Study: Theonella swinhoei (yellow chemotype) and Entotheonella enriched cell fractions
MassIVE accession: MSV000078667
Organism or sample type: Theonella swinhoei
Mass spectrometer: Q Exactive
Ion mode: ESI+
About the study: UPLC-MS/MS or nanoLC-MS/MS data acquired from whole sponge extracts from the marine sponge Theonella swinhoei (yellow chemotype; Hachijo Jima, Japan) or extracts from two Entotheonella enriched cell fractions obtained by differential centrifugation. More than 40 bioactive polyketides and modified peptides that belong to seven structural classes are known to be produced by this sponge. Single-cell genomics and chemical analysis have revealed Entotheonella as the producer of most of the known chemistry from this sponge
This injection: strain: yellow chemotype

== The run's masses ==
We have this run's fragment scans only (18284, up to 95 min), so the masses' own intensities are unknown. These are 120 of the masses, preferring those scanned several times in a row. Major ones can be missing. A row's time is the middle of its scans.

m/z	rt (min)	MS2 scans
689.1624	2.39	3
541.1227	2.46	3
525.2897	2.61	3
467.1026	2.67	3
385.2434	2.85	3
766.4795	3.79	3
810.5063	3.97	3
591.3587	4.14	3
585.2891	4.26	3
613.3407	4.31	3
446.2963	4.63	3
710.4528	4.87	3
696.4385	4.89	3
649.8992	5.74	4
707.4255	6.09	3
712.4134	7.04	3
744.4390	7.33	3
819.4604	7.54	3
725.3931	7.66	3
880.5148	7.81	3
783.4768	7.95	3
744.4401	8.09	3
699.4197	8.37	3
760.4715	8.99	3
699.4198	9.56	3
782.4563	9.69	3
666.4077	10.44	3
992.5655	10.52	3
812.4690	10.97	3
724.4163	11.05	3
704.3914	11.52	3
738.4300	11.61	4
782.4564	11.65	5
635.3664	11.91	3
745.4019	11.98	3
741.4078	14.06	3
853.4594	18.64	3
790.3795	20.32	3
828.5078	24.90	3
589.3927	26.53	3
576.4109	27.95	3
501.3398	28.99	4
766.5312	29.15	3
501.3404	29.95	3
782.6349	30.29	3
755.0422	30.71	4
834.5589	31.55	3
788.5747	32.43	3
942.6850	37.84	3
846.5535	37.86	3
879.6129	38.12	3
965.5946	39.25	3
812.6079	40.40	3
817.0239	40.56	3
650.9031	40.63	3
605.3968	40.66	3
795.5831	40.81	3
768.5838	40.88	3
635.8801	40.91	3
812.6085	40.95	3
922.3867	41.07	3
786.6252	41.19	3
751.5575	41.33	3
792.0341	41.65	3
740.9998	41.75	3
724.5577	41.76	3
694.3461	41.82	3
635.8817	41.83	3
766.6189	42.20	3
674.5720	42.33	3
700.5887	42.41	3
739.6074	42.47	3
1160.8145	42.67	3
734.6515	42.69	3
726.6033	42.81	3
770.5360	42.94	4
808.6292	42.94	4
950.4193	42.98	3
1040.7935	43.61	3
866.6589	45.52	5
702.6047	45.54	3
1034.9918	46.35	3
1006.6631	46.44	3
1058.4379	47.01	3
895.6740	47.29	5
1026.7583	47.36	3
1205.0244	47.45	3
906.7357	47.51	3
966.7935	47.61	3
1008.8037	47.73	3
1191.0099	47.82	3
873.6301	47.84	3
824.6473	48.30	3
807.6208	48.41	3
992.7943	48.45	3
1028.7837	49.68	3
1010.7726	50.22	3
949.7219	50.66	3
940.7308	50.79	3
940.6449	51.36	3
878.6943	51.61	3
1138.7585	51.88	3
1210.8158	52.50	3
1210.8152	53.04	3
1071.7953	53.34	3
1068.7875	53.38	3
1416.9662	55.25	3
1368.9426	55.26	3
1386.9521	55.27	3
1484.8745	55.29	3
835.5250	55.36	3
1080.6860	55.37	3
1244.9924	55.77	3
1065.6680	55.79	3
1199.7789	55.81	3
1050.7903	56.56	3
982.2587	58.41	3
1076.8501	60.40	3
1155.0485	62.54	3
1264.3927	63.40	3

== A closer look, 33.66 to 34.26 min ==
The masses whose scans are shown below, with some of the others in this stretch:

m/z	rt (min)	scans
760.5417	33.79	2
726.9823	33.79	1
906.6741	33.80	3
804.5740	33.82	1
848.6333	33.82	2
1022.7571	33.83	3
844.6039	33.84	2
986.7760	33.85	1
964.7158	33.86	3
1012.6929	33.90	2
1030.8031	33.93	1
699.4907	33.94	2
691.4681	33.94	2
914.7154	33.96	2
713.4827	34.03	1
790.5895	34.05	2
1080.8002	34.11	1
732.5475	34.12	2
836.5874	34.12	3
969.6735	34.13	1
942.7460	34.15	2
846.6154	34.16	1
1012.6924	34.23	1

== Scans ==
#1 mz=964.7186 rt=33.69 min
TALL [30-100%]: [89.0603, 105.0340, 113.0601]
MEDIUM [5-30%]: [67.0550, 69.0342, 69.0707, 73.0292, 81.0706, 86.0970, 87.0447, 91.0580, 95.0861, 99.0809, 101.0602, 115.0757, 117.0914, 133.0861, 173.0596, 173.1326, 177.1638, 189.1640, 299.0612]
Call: Low-mass fragments fit 89.0603 C4H9O2+, 87.0447 C4H7O2+, 86.0970 C5H12N+, 81.0706 C6H9+, 73.0292 C3H5O2+, 69.0707 C5H9+, 67.0550 C5H7+. No confident formula. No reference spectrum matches.

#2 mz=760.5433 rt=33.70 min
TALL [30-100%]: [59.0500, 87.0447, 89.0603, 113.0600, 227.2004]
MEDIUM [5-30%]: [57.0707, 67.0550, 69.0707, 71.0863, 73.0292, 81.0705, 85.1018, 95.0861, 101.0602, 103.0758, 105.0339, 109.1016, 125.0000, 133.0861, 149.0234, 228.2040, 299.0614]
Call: Tentatively CCCCCCCCCCCC(=O)OCCOCCOCCOCCOCCOCCOCCOCCOCCOCCOCCOCCOC or a related isomer (C37H74O14, [M+NH4]+). Confidence 0.51.
Candidates for C37H74O14 [M+NH4]+, with the chance of each: CCCCCCCCCCCC(=O)OCCOCCOCCOCCOCCOCCOCCOCCOCCOCCOCCOCCOC: 0.33; something else: 0.67
Peaks: 227.2004 C14H27O2+; 113.0600 C6H9O2+; 109.1016 C8H13+; 105.0339 C7H5O+; 103.0758 C5H11O2+; 101.0602 C5H9O2+; 95.0861 C7H11+; 89.0603 C4H9O2+; 87.0447 C4H7O2+; 85.1018 C6H13+; 81.0705 C6H9+; 73.0292 C3H5O2+; 71.0863 C5H11+; 69.0707 C5H9+; 67.0550 C5H7+; 59.0500 C3H7O+; 57.0707 C4H9+

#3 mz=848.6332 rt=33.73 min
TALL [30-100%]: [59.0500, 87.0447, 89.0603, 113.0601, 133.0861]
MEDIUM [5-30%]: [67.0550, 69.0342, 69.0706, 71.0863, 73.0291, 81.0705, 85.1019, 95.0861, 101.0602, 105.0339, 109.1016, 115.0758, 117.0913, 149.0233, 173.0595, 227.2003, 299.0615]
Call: Ion C42H90NO15+, likely [M+NH4]+ of C42H86O15; structure open. A better scan would help confirm this. Confidence 0.70.
Candidates for C42H86O15 [M+NH4]+, with the chance of each: CC(O)COC(C)COC(C)COC(C)COC(C)COC(C)COC(C)COC(C)COC(C)COC(C)COC(C)COC(C)COC(C)COC(C)CO: 0.12; something else: 0.88
Peaks: 227.2003 C14H27O2+; 117.0913 C6H13O2+; 115.0758 C6H11O2+; 113.0601 C6H9O2+; 109.1016 C8H13+; 105.0339 C7H5O+; 101.0602 C5H9O2+; 95.0861 C7H11+; 89.0603 C4H9O2+; 87.0447 C4H7O2+; 85.1019 C6H13+; 81.0705 C6H9+; 73.0291 C3H5O2+; 71.0863 C5H11+; 69.0706 C5H9+; 69.0342 C4H5O+; 67.0550 C5H7+; 59.0500 C3H7O+

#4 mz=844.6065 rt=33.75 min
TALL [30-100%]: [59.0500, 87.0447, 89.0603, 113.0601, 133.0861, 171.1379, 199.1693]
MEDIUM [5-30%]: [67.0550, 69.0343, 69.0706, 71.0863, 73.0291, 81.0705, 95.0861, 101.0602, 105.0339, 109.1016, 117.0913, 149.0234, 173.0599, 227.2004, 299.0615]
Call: Low-mass fragments fit 89.0603 C4H9O2+, 87.0447 C4H7O2+, 81.0705 C6H9+, 73.0291 C3H5O2+, 71.0863 C5H11+, 69.0706 C5H9+, 67.0550 C5H7+, 59.0500 C3H7O+. No confident formula. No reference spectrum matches.

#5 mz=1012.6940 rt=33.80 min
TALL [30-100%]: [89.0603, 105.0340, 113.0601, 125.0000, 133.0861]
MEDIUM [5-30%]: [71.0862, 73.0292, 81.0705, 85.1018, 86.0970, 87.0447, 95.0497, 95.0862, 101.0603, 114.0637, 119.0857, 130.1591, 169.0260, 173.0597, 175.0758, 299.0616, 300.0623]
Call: Low-mass fragments fit 130.1591 C8H20N+, 89.0603 C4H9O2+, 87.0447 C4H7O2+, 86.0970 C5H12N+, 85.1018 C6H13+, 81.0705 C6H9+, 73.0292 C3H5O2+, 71.0862 C5H11+. No confident formula. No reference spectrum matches.

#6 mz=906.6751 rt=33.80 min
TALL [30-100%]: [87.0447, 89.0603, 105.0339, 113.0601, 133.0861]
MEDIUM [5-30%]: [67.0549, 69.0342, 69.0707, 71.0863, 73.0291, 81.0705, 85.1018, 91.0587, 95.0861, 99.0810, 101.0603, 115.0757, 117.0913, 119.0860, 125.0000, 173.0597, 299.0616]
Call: Low-mass fragments fit 89.0603 C4H9O2+, 87.0447 C4H7O2+, 85.1018 C6H13+, 81.0705 C6H9+, 73.0291 C3H5O2+, 71.0863 C5H11+, 69.0707 C5H9+, 67.0549 C5H7+. No confident formula. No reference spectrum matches.

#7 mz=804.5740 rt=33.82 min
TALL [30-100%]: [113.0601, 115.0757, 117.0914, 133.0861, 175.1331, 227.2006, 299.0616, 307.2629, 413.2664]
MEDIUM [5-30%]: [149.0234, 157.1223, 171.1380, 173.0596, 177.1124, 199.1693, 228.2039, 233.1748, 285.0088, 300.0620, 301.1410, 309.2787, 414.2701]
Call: Ion formula probably C43H83NO10P+. The call may need more than this one scan. Confidence 0.61.
Peaks: 309.2787 C20H37O2+; 307.2629 C20H35O2+; 301.1410 C11H26O7P+; 233.1748 C12H25O4+; 227.2006 C14H27O2+; 199.1693 C12H23O2+; 175.1331 C9H19O3+; 171.1380 C10H19O2+; 157.1223 C9H17O2+; 117.0914 C6H13O2+; 115.0757 C6H11O2+; 113.0601 C6H9O2+

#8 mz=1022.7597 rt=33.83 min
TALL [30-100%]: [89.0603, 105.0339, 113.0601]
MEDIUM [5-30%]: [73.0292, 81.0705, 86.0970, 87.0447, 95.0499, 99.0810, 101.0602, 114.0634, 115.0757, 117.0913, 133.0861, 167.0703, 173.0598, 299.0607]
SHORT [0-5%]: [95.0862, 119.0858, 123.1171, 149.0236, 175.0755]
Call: Low-mass fragments fit 89.0603 C4H9O2+, 87.0447 C4H7O2+, 86.0970 C5H12N+, 81.0705 C6H9+, 73.0292 C3H5O2+. No confident formula. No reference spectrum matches.

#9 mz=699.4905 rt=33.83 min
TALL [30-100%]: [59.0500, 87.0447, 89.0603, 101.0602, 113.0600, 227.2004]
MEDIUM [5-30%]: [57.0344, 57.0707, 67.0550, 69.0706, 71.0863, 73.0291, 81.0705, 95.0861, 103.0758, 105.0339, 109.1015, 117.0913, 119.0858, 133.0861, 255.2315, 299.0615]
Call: Low-mass fragments fit 89.0603 C4H9O2+, 87.0447 C4H7O2+, 81.0705 C6H9+, 73.0291 C3H5O2+, 71.0863 C5H11+, 69.0706 C5H9+, 67.0550 C5H7+, 59.0500 C3H7O+, 57.0707 C4H9+, 57.0344 C3H5O+. No confident formula. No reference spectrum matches.

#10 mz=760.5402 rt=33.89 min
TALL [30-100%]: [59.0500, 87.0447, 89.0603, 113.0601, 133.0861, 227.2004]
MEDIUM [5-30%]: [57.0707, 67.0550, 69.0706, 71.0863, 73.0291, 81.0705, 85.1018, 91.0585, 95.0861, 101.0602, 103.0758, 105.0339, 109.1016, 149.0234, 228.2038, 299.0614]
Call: Tentatively CCCCCCCCCCCC(=O)OCCOCCOCCOCCOCCOCCOCCOCCOCCOCCOCCOCCOC or a related isomer (C37H74O14, [M+NH4]+). Confidence 0.51.
Candidates for C37H74O14 [M+NH4]+, with the chance of each: CCCCCCCCCCCC(=O)OCCOCCOCCOCCOCCOCCOCCOCCOCCOCCOCCOCCOC: 0.33; something else: 0.67
Peaks: 227.2004 C14H27O2+; 113.0601 C6H9O2+; 109.1016 C8H13+; 105.0339 C7H5O+; 103.0758 C5H11O2+; 101.0602 C5H9O2+; 95.0861 C7H11+; 89.0603 C4H9O2+; 87.0447 C4H7O2+; 85.1018 C6H13+; 81.0705 C6H9+; 73.0291 C3H5O2+; 71.0863 C5H11+; 69.0706 C5H9+; 67.0550 C5H7+; 59.0500 C3H7O+; 57.0707 C4H9+

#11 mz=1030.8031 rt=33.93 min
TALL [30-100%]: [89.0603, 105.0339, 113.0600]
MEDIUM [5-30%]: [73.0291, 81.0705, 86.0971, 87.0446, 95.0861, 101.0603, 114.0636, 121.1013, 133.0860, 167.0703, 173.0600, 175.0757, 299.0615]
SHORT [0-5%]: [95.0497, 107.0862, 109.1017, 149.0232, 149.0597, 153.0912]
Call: Low-mass fragments fit 89.0603 C4H9O2+, 87.0446 C4H7O2+, 86.0971 C5H12N+, 81.0705 C6H9+, 73.0291 C3H5O2+. No confident formula. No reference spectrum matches.

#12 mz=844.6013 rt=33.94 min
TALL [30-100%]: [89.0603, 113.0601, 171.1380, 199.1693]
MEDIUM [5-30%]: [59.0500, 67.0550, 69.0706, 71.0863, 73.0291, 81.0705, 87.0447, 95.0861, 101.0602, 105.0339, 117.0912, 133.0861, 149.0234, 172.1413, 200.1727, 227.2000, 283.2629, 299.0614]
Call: Low-mass fragments fit 89.0603 C4H9O2+, 87.0447 C4H7O2+, 81.0705 C6H9+, 73.0291 C3H5O2+, 71.0863 C5H11+, 69.0706 C5H9+, 67.0550 C5H7+, 59.0500 C3H7O+. No confident formula. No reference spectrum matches.

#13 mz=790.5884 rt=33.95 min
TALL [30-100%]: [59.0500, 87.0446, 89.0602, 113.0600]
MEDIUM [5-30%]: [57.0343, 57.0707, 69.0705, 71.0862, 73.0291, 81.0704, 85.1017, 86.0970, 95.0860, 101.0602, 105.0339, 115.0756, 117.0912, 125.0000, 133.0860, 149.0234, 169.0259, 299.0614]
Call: Ion formula probably C39H84NO14+. The call may need more than this one scan. Confidence 0.60.
Peaks: 117.0912 C6H13O2+; 115.0756 C6H11O2+; 113.0600 C6H9O2+; 105.0339 C7H5O+; 101.0602 C5H9O2+; 95.0860 C7H11+; 89.0602 C4H9O2+; 87.0446 C4H7O2+; 85.1017 C6H13+; 81.0704 C6H9+; 73.0291 C3H5O2+; 71.0862 C5H11+; 69.0705 C5H9+; 59.0500 C3H7O+; 57.0707 C4H9+; 57.0343 C3H5O+

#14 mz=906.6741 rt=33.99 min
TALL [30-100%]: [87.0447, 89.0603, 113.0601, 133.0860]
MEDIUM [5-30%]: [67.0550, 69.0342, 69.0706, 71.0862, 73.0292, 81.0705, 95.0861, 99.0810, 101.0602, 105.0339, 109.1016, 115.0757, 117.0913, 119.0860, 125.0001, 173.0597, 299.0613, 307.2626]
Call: Low-mass fragments fit 89.0603 C4H9O2+, 87.0447 C4H7O2+, 81.0705 C6H9+, 73.0292 C3H5O2+, 71.0862 C5H11+, 69.0706 C5H9+, 67.0550 C5H7+. No confident formula. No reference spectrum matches.

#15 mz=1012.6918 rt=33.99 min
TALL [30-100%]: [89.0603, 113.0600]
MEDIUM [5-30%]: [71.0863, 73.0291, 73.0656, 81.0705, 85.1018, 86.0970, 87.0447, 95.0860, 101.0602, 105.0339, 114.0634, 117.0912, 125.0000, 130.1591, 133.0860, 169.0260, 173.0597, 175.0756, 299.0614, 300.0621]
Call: Low-mass fragments fit 130.1591 C8H20N+, 89.0603 C4H9O2+, 87.0447 C4H7O2+, 86.0970 C5H12N+, 85.1018 C6H13+, 81.0705 C6H9+, 73.0291 C3H5O2+, 71.0863 C5H11+. No confident formula. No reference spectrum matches.

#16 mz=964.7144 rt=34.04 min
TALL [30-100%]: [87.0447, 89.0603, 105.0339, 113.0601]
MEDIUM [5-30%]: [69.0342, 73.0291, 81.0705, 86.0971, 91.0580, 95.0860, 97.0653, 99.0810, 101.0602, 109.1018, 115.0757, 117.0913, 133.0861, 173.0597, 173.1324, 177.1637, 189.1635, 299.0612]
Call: Low-mass fragments fit 89.0603 C4H9O2+, 87.0447 C4H7O2+, 86.0971 C5H12N+, 81.0705 C6H9+, 73.0291 C3H5O2+. No confident formula. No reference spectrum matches.

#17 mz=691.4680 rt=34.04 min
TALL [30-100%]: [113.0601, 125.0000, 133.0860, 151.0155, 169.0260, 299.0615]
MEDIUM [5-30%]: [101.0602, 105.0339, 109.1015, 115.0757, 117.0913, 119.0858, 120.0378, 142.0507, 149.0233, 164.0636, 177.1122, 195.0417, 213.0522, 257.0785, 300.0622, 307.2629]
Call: No confident formula. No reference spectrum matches.

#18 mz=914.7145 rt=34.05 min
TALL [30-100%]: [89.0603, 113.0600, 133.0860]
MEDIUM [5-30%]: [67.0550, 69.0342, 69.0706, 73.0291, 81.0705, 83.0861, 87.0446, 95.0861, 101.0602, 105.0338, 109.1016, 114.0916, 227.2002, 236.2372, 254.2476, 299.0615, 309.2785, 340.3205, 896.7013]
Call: Low-mass fragments fit 89.0603 C4H9O2+, 87.0446 C4H7O2+, 83.0861 C6H11+, 81.0705 C6H9+, 73.0291 C3H5O2+, 69.0706 C5H9+, 67.0550 C5H7+. No confident formula. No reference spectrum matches.

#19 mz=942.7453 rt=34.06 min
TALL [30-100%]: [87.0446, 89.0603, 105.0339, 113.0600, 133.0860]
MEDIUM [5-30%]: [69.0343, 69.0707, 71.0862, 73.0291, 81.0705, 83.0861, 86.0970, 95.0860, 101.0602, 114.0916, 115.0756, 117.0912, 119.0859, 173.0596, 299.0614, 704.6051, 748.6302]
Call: Low-mass fragments fit 89.0603 C4H9O2+, 87.0446 C4H7O2+, 86.0970 C5H12N+, 83.0861 C6H11+, 81.0705 C6H9+, 73.0291 C3H5O2+, 71.0862 C5H11+, 69.0707 C5H9+. No confident formula. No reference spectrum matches.

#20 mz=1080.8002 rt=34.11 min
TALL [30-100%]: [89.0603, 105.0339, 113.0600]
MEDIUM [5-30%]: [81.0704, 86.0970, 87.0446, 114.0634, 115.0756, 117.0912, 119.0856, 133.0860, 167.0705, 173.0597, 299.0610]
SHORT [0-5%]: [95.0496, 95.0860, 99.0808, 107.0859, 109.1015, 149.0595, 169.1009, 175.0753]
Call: Low-mass fragments fit 89.0603 C4H9O2+, 87.0446 C4H7O2+, 86.0970 C5H12N+. No confident formula. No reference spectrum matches.

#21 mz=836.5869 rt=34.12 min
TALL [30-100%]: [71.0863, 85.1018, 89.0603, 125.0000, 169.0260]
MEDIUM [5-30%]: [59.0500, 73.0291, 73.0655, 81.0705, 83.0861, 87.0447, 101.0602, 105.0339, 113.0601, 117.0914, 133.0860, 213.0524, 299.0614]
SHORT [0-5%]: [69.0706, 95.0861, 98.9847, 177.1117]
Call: Low-mass fragments fit 89.0603 C4H9O2+, 87.0447 C4H7O2+, 85.1018 C6H13+, 83.0861 C6H11+, 81.0705 C6H9+, 73.0291 C3H5O2+, 71.0863 C5H11+, 59.0500 C3H7O+. No confident formula. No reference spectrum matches.

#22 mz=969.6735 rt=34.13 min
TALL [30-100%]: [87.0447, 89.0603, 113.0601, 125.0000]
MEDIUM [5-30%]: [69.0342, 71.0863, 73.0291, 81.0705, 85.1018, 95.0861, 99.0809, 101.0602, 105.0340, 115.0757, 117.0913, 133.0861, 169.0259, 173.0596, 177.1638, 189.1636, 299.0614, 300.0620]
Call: Low-mass fragments fit 89.0603 C4H9O2+, 87.0447 C4H7O2+, 85.1018 C6H13+, 81.0705 C6H9+, 73.0291 C3H5O2+, 71.0863 C5H11+. No confident formula. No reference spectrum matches.

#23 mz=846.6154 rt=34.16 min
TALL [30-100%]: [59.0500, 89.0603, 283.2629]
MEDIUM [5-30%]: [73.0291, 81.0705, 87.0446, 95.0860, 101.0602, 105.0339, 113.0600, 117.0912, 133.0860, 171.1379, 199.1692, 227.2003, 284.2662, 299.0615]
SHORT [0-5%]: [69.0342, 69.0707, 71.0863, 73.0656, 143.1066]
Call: Low-mass fragments fit 89.0603 C4H9O2+, 87.0446 C4H7O2+, 81.0705 C6H9+, 73.0291 C3H5O2+, 59.0500 C3H7O+. No confident formula. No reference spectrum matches.

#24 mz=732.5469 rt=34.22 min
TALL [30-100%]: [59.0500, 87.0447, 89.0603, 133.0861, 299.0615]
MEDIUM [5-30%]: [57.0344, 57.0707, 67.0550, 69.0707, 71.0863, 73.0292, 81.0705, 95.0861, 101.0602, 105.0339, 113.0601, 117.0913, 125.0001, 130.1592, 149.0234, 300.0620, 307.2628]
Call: Ion formula probably C36H78NO13+. Confidence 0.57.
Peaks: 307.2628 C20H35O2+; 117.0913 C6H13O2+; 113.0601 C6H9O2+; 105.0339 C7H5O+; 101.0602 C5H9O2+; 95.0861 C7H11+; 89.0603 C4H9O2+; 87.0447 C4H7O2+; 81.0705 C6H9+; 73.0292 C3H5O2+; 71.0863 C5H11+; 69.0707 C5H9+; 67.0550 C5H7+; 59.0500 C3H7O+; 57.0707 C4H9+; 57.0344 C3H5O+

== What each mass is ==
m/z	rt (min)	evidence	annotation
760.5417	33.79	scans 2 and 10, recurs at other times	tentatively CCCCCCCCCCCC(=O)OCCOCCOCCOCCOCCOCCOCCOCCOCCOCCOCCOCCOC or an isomer, C37H74O14 [M+NH4]+, usually a lab contaminant (perhaps background, or a peak's tail)
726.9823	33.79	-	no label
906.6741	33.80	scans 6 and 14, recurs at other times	no label (perhaps background, or a peak's tail)
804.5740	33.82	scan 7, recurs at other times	tentatively C43H83NO10P+ (perhaps background, or a peak's tail)
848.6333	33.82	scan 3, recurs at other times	probably C42H86O15 [M+NH4]+ (perhaps background, or a peak's tail)
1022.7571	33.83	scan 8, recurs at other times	no label (perhaps background, or a peak's tail)
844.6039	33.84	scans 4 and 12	no label
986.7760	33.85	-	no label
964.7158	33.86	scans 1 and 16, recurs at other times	no label (perhaps background, or a peak's tail)
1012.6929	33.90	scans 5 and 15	no label
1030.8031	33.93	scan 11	no label
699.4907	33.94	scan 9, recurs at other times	no label (perhaps background, or a peak's tail)
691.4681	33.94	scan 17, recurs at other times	no label (perhaps background, or a peak's tail)
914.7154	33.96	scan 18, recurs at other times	no label (perhaps background, or a peak's tail)
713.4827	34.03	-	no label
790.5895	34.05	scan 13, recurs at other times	tentatively C39H84NO14+ (perhaps background, or a peak's tail)
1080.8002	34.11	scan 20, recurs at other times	no label (perhaps background, or a peak's tail)
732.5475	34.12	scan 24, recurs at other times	tentatively C36H78NO13+ (perhaps background, or a peak's tail)
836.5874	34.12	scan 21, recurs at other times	no label (perhaps background, or a peak's tail)
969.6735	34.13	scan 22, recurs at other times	no label (perhaps background, or a peak's tail)
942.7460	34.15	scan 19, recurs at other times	no label (perhaps background, or a peak's tail)
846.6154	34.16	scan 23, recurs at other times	no label (perhaps background, or a peak's tail)
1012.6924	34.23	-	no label